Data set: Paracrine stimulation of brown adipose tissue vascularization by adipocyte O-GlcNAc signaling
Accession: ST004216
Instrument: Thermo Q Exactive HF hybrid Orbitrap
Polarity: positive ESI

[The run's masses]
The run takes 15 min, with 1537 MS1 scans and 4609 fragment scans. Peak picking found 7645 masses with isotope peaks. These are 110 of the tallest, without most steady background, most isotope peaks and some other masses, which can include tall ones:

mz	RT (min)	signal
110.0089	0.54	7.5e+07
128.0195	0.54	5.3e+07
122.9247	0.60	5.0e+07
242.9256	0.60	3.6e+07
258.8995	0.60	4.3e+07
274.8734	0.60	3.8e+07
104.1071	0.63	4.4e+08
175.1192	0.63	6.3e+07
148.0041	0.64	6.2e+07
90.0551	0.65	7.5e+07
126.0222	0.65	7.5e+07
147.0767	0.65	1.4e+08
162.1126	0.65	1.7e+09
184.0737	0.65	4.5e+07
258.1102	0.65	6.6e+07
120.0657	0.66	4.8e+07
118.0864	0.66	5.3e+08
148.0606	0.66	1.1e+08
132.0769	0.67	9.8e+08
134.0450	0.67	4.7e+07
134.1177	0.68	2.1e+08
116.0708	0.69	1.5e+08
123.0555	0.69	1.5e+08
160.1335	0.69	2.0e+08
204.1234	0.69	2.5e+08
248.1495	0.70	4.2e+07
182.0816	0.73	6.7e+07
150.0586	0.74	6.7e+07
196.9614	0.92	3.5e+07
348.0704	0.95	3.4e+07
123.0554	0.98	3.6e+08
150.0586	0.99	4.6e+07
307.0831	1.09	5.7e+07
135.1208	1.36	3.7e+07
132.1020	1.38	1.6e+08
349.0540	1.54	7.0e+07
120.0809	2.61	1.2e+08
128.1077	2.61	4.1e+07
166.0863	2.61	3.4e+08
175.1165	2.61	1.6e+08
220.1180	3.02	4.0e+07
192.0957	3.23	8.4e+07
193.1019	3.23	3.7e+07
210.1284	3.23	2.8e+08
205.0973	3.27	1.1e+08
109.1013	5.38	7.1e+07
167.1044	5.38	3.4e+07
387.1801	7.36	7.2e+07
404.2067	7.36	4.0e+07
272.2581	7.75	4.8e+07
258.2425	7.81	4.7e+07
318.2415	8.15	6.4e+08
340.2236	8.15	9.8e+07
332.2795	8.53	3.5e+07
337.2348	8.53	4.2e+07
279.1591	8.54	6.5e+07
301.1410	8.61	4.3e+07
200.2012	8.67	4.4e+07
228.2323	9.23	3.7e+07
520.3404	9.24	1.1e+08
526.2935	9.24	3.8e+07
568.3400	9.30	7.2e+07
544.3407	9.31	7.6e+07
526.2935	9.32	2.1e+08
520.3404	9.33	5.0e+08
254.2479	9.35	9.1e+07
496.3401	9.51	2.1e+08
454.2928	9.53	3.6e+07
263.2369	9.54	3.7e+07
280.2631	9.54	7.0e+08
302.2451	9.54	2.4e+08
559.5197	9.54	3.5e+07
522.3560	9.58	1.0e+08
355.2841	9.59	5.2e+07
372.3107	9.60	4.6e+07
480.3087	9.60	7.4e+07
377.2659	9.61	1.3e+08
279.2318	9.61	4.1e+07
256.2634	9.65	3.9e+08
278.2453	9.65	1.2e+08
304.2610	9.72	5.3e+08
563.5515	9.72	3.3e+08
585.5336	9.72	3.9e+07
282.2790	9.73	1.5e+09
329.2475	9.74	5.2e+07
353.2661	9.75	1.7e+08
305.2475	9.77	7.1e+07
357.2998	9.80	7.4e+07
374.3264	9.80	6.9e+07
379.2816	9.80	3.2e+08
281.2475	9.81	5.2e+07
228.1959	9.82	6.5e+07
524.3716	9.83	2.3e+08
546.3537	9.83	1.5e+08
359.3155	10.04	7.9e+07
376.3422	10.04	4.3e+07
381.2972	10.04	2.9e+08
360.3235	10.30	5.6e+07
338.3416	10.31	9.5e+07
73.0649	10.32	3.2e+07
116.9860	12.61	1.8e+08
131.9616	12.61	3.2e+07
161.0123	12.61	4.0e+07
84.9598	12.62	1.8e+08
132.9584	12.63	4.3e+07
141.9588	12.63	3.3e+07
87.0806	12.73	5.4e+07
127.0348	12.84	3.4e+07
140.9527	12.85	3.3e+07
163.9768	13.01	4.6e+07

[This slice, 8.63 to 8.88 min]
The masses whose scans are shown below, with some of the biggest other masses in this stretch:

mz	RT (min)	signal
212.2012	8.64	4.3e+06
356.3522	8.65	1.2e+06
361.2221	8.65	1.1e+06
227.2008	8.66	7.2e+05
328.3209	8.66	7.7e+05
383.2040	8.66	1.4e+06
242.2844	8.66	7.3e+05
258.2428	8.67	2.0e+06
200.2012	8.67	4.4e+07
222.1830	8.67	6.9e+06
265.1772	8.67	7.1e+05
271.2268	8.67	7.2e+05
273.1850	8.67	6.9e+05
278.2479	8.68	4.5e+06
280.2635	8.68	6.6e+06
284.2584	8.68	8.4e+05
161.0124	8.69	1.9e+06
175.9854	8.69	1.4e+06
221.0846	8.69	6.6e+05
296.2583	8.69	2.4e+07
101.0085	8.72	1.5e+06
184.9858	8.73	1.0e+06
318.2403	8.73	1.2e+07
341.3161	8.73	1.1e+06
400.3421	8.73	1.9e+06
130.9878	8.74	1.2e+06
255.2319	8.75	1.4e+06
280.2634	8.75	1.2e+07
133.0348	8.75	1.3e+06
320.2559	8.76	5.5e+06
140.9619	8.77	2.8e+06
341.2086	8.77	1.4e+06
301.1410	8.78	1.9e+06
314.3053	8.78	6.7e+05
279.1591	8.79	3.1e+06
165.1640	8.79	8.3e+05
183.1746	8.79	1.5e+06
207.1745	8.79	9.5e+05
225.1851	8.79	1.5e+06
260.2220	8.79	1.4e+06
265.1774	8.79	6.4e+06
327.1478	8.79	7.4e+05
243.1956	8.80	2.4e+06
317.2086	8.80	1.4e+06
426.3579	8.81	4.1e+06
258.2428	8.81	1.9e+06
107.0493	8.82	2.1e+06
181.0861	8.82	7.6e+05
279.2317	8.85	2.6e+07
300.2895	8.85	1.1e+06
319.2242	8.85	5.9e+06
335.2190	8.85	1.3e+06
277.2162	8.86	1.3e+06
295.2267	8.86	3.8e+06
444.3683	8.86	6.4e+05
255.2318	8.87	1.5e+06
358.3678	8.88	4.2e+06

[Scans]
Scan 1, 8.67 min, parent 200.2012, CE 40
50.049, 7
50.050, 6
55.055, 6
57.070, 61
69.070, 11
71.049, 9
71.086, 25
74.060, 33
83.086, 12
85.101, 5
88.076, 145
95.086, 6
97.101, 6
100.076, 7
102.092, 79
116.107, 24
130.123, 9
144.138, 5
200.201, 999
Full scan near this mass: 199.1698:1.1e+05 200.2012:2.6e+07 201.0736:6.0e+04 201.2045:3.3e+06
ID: [M+H]+ of C12H25NO; probably Dodecanamide, CCCCCCCCCCCC(N)=O or a near isomer. Estimated probability 0.76. Likely class: Fatty Acyls.
Peak assignments: 55.055 C4H7+; 57.070 C4H9+; 69.070 C5H9+; 71.049 C4H7O+; 71.086 C5H11+; 74.060 C3H8NO+; 83.086 C6H11+; 88.076 C4H10NO+; 97.101 C7H13+; 100.076 C5H10NO+; 102.092 C5H12NO+ (loss of C7H14); 116.107 C6H14NO+ (loss of C6H12); 130.123 C7H16NO+ (loss of C5H10); 200.201 precursor

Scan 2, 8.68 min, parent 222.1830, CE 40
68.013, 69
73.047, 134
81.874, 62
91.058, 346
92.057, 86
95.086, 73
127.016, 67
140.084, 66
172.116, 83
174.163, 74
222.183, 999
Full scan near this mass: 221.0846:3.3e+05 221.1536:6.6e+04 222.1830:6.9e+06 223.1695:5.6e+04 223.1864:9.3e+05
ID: Appears at about the same time as scan 1, and the two masses fit one molecule, C12H25NO, as [M+H]+ there and [M+Na]+ here. So this ion is probably C12H25NNaO+.

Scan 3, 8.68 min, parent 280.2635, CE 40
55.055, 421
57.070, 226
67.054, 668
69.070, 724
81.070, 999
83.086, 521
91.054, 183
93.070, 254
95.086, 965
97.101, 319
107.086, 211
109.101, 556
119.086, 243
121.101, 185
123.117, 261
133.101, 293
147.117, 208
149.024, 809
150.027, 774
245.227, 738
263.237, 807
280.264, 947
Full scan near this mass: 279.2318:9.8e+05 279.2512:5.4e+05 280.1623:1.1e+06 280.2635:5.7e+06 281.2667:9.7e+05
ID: Composition C18H34NO+; not identified further. Estimated probability 1.00. Likely class: Fatty Acyls.
Peak assignments: 55.055 C4H7+; 57.070 C4H9+; 67.054 C5H7+; 69.070 C5H9+; 81.070 C6H9+; 83.086 C6H11+; 91.054 C7H7+; 93.070 C7H9+; 95.086 C7H11+; 97.101 C7H13+; 107.086 C8H11+; 109.101 C8H13+; 119.086 C9H11+; 121.101 C9H13+; 123.117 C9H15+; 133.101 C10H13+; 147.117 C11H15+; 245.227 C18H29+ (loss of H2O + NH3); 263.237 C18H31O+ (loss of NH3); 280.264 precursor

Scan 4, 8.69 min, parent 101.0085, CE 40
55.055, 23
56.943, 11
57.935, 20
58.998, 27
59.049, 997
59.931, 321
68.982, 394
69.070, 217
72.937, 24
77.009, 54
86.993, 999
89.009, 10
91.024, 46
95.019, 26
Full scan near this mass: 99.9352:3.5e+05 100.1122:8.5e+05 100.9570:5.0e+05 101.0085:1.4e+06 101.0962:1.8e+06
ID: Likely magnesium adduct ion: MgC2H5O3+. Estimated probability 0.75. The spectrum may be mixed.

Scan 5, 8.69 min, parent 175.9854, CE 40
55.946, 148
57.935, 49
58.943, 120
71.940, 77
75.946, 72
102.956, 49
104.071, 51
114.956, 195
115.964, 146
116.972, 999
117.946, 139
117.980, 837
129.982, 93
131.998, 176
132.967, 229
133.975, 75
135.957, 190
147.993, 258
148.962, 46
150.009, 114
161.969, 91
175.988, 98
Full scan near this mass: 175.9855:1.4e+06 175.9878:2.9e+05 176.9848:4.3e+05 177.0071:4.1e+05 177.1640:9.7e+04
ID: Reads as inorganic or metal-containing ion. Estimated probability 0.80.

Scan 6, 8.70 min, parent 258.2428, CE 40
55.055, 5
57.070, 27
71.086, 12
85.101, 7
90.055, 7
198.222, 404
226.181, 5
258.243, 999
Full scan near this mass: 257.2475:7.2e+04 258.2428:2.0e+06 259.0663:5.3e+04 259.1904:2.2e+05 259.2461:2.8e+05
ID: Tentatively 3-(dodecylamino)propanoic acid, CCCCCCCCCCCCNCCC(=O)O or a related isomer (C15H31NO2, [M+H]+). Estimated probability 0.52. Likely class: Carboxylic acids and derivatives.
Peak assignments: 57.070 C4H9+; 198.222 C13H28N+ (loss of C2H4O2); 258.243 precursor

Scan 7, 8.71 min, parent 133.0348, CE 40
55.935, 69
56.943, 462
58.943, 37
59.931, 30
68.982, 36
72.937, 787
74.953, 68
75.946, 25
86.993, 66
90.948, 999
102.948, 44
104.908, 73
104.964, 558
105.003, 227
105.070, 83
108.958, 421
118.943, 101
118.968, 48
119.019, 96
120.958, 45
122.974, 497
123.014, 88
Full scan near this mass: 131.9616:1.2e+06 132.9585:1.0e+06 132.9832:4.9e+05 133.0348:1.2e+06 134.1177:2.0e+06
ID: Reads as inorganic or metal-containing ion. Estimated probability 0.80. The spectrum may be mixed.

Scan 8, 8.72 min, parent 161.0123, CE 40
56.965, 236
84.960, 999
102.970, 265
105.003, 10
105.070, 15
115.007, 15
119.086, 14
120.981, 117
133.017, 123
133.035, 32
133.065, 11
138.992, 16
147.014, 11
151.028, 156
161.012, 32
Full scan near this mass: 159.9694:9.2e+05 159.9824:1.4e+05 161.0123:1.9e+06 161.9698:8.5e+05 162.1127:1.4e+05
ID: Likely calcium adduct ion: CaC4H9O4+. Estimated probability 0.79.

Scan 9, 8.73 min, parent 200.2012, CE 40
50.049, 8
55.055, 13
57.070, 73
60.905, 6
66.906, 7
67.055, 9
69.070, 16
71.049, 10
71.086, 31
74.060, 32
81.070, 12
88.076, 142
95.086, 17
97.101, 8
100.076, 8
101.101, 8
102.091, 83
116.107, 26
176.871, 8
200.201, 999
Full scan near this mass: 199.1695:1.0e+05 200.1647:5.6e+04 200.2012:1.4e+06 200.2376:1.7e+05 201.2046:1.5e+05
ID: [M+H]+ of C12H25NO; probably Dodecanamide, CCCCCCCCCCCC(N)=O or a near isomer. Estimated probability 0.76. Likely class: Fatty Acyls.
Peak assignments: 55.055 C4H7+; 57.070 C4H9+; 67.055 C5H7+; 69.070 C5H9+; 71.049 C4H7O+; 71.086 C5H11+; 74.060 C3H8NO+; 81.070 C6H9+; 88.076 C4H10NO+; 95.086 C7H11+; 97.101 C7H13+; 100.076 C5H10NO+; 102.091 C5H12NO+ (loss of C7H14); 116.107 C6H14NO+ (loss of C6H12); 200.201 precursor

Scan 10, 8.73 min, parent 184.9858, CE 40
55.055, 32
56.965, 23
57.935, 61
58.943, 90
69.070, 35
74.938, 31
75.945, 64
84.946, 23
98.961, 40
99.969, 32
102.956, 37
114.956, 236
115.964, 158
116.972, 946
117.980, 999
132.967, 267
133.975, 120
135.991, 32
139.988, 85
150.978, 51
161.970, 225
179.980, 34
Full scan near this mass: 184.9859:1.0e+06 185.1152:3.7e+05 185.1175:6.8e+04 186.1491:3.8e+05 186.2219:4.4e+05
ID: Reads as inorganic or metal-containing ion. Estimated probability 0.80.

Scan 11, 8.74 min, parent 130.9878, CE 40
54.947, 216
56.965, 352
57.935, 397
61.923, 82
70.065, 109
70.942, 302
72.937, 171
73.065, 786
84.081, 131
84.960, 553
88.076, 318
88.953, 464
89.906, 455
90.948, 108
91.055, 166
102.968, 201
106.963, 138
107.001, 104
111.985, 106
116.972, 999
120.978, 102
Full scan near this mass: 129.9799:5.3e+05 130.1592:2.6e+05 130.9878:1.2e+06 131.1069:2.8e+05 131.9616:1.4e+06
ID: Reads as inorganic or metal-containing ion. Estimated probability 0.80.

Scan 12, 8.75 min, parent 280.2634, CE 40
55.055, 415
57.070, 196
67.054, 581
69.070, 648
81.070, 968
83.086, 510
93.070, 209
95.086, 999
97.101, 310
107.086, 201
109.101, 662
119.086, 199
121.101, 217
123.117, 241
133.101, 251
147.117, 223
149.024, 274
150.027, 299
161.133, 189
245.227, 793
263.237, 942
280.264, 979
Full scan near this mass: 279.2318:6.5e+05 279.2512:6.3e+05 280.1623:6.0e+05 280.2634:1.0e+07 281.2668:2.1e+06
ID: Composition C18H34NO+; not identified further. Estimated probability 1.00.
Peak assignments: 55.055 C4H7+; 57.070 C4H9+; 67.054 C5H7+; 69.070 C5H9+; 81.070 C6H9+; 83.086 C6H11+; 93.070 C7H9+; 95.086 C7H11+; 97.101 C7H13+; 107.086 C8H11+; 109.101 C8H13+; 119.086 C9H11+; 121.101 C9H13+; 123.117 C9H15+; 133.101 C10H13+; 147.117 C11H15+; 245.227 C18H29+ (loss of H2O + NH3); 263.237 C18H31O+ (loss of NH3); 280.264 precursor

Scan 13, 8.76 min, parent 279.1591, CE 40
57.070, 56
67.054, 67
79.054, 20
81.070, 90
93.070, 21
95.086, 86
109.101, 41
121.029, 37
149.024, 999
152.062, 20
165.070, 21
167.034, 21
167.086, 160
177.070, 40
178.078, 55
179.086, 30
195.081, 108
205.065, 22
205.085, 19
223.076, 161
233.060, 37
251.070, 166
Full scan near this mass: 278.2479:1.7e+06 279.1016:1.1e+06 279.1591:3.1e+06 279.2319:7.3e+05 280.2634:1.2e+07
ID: Ion C16H23O4+, likely [M+H]+ of C16H22O4; structure open. Estimated probability 1.00. Likely class: Benzene and substituted derivatives.
Peak assignments: 57.070 C4H9+; 67.054 C5H7+; 81.070 C6H9+; 95.086 C7H11+; 109.101 C8H13+; 149.024 C8H5O3+; 167.086 C13H11+; 177.070 C14H9+; 195.081 C14H11O+

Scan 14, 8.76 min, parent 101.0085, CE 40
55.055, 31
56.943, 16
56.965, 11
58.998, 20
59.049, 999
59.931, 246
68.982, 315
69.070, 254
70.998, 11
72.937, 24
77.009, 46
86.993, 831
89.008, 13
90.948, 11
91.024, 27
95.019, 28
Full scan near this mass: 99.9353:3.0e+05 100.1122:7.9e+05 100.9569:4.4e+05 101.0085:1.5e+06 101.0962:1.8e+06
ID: Likely magnesium adduct ion: MgC2H5O3+. Estimated probability 0.75. The spectrum may be mixed.

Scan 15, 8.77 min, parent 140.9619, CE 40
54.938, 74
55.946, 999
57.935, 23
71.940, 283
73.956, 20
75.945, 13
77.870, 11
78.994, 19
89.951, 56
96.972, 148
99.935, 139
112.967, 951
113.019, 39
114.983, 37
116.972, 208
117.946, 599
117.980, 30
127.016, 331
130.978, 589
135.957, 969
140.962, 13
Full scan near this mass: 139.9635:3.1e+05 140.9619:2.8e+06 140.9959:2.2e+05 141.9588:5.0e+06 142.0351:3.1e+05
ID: Reads as inorganic or metal-containing ion. Estimated probability 0.80.

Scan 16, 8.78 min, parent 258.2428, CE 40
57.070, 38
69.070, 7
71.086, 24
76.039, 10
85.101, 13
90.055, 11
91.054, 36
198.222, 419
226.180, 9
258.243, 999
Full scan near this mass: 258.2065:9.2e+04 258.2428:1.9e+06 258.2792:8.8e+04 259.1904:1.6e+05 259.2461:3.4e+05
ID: Tentatively 3-(dodecylamino)propanoic acid, CCCCCCCCCCCCNCCC(=O)O or a related isomer (C15H31NO2, [M+H]+). Estimated probability 0.52. Likely class: Carboxylic acids and derivatives.
Peak assignments: 57.070 C4H9+; 71.086 C5H11+; 91.054 C7H7+; 198.222 C13H28N+ (loss of C2H4O2); 258.243 precursor

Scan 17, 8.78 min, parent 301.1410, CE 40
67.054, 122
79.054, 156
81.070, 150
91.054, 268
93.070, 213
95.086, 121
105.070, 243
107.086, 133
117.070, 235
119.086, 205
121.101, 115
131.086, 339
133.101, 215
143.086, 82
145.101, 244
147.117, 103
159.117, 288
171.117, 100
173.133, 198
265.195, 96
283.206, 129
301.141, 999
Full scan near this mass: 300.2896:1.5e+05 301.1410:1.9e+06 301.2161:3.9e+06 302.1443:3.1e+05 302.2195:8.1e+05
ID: Ion C16H22NaO4+, likely [M+Na]+ of C16H22O4; structure open. Estimated probability 0.88. The spectrum may be mixed.
Peak assignments: 67.054 C5H7+; 79.054 C6H7+; 81.070 C6H9+; 91.054 C7H7+; 93.070 C7H9+; 95.086 C7H11+; 105.070 C8H9+; 107.086 C8H11+; 117.070 C9H9+; 119.086 C9H11+; 121.101 C9H13+; 131.086 C10H11+; 133.101 C10H13+; 143.086 C11H11+; 145.101 C11H13+; 147.117 C11H15+; 159.117 C12H15+; 171.117 C13H15+; 173.133 C13H17+; 301.141 precursor

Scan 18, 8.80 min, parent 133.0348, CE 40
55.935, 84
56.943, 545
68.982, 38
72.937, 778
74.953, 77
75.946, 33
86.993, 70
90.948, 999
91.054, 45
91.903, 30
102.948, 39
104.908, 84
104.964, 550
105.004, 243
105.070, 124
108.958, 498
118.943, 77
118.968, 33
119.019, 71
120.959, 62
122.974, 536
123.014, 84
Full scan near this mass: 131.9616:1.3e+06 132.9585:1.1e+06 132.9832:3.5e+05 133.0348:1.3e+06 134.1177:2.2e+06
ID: Reads as inorganic or metal-containing ion. Estimated probability 0.80. The spectrum may be mixed.

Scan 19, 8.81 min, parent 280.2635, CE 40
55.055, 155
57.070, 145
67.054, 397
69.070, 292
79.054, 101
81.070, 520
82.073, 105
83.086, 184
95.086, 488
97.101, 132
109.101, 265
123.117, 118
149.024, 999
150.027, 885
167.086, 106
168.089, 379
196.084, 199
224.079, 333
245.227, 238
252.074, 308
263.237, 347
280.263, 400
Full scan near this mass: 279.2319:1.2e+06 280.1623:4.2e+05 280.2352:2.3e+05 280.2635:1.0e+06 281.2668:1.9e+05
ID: Ion formula probably C18H34NO+.

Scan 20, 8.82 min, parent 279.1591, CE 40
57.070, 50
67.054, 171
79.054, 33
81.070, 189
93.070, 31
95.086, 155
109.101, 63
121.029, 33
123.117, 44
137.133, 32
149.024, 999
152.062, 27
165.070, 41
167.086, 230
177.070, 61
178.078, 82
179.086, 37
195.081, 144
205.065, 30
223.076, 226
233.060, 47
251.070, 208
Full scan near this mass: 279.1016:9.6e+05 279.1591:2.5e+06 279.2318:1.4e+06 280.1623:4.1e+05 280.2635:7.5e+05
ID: Ion C16H23O4+, likely [M+H]+ of C16H22O4; structure open. Estimated probability 1.00. Likely class: Benzene and substituted derivatives. The spectrum may be mixed.
Peak assignments: 57.070 C4H9+; 67.054 C5H7+; 81.070 C6H9+; 95.086 C7H11+; 109.101 C8H13+; 123.117 C9H15+; 149.024 C8H5O3+; 165.070 C13H9+; 167.086 C13H11+; 177.070 C14H9+; 195.081 C14H11O+

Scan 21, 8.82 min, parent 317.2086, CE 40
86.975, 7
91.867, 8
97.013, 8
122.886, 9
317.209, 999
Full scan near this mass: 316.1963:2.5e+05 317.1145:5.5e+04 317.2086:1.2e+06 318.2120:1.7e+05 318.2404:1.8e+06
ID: Composition C18H30NaO3+; not identified further. Another ion of the same compound would help confirm this.

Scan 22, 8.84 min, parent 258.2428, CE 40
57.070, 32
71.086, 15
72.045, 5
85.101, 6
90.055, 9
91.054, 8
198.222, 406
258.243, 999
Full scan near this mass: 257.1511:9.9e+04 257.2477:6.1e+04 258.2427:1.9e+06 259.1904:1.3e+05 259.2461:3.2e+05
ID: Tentatively 3-(dodecylamino)propanoic acid, CCCCCCCCCCCCNCCC(=O)O or a related isomer (C15H31NO2, [M+H]+). Estimated probability 0.52. Likely class: Carboxylic acids and derivatives.
Peak assignments: 57.070 C4H9+; 198.222 C13H28N+ (loss of C2H4O2); 258.243 precursor

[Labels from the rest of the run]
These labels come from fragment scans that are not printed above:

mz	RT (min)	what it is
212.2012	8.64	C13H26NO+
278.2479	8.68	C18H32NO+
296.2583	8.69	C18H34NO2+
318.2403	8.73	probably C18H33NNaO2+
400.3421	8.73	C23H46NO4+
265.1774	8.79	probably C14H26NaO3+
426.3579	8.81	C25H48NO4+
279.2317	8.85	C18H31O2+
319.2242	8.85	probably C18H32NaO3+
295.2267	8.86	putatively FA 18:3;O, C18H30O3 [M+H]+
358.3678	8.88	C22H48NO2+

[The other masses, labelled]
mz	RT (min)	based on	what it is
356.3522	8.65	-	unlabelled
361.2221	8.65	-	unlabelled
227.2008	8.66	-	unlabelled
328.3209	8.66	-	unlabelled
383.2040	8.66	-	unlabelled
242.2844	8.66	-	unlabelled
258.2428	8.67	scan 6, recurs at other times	tentatively 3-(dodecylamino)propanoic acid or an isomer, C15H31NO2 [M+H]+, usually a lab contaminant (perhaps background, or a peak's tail)
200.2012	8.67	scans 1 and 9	likely Dodecanamide or an isomer, C12H25NO [M+H]+, usually a lab contaminant
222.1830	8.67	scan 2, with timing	probably [M+Na]+ of the molecule that gives 200.2012 (likely Dodecanamide or an isomer), usually a lab contaminant
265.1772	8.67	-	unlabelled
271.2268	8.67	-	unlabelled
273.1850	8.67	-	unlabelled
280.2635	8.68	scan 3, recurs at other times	C18H34NO+ (perhaps background, or a peak's tail)
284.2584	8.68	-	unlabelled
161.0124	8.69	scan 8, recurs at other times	probably a calcium adduct ion (perhaps background, or a peak's tail)
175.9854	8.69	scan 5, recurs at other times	probably an inorganic or metal-containing ion (perhaps background, or a peak's tail)
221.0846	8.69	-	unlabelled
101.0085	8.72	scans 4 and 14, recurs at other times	probably a magnesium adduct ion (perhaps background, or a peak's tail)
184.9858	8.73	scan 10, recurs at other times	probably an inorganic or metal-containing ion (perhaps background, or a peak's tail)
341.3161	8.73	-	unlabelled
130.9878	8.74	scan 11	probably an inorganic or metal-containing ion
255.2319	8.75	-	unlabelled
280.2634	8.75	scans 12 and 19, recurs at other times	C18H34NO+ (perhaps background, or a peak's tail)
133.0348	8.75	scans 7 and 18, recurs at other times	probably an inorganic or metal-containing ion (perhaps background, or a peak's tail)
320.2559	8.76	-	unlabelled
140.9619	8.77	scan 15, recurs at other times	probably an inorganic or metal-containing ion (perhaps background, or a peak's tail)
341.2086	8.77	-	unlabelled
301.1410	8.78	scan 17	probably C16H22O4 [M+Na]+ (the spectrum may be mixed)
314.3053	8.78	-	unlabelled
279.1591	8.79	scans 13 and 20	probably C16H22O4 [M+H]+
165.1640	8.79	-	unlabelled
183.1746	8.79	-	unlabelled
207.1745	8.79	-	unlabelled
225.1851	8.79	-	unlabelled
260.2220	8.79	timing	probably [M+NH4]+ of the molecule that gives 265.1774 (C14H26O3)
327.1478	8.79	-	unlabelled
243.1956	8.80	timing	probably [M+H]+ of the molecule that gives 265.1774 (C14H26O3)
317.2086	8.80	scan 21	probably C18H30NaO3+
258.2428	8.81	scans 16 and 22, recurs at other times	tentatively 3-(dodecylamino)propanoic acid or an isomer, C15H31NO2 [M+H]+, usually a lab contaminant (perhaps background, or a peak's tail)
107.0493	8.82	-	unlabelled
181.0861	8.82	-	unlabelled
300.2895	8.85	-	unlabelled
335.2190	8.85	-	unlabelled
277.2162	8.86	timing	probably [M+H-H2O]+ of the molecule that gives 295.2267 (putatively FA 18:3;O)
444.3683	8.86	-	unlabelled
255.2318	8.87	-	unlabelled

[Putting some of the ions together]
- At 8.67 min, 2 masses probably come from one molecule, likely Dodecanamide or an isomer (C12H25NO), usually a lab contaminant: 200.2012 [M+H]+ and 222.1830 [M+Na]+.
- At 8.79 min, 3 masses probably come from one molecule, C14H26O3: 265.1774 [M+Na]+, 243.1956 [M+H]+ and 260.2220 [M+NH4]+.
- At 8.86 min, 2 masses probably come from one molecule, putatively FA 18:3;O (C18H30O3): 295.2267 [M+H]+ and 277.2162 [M+H-H2O]+.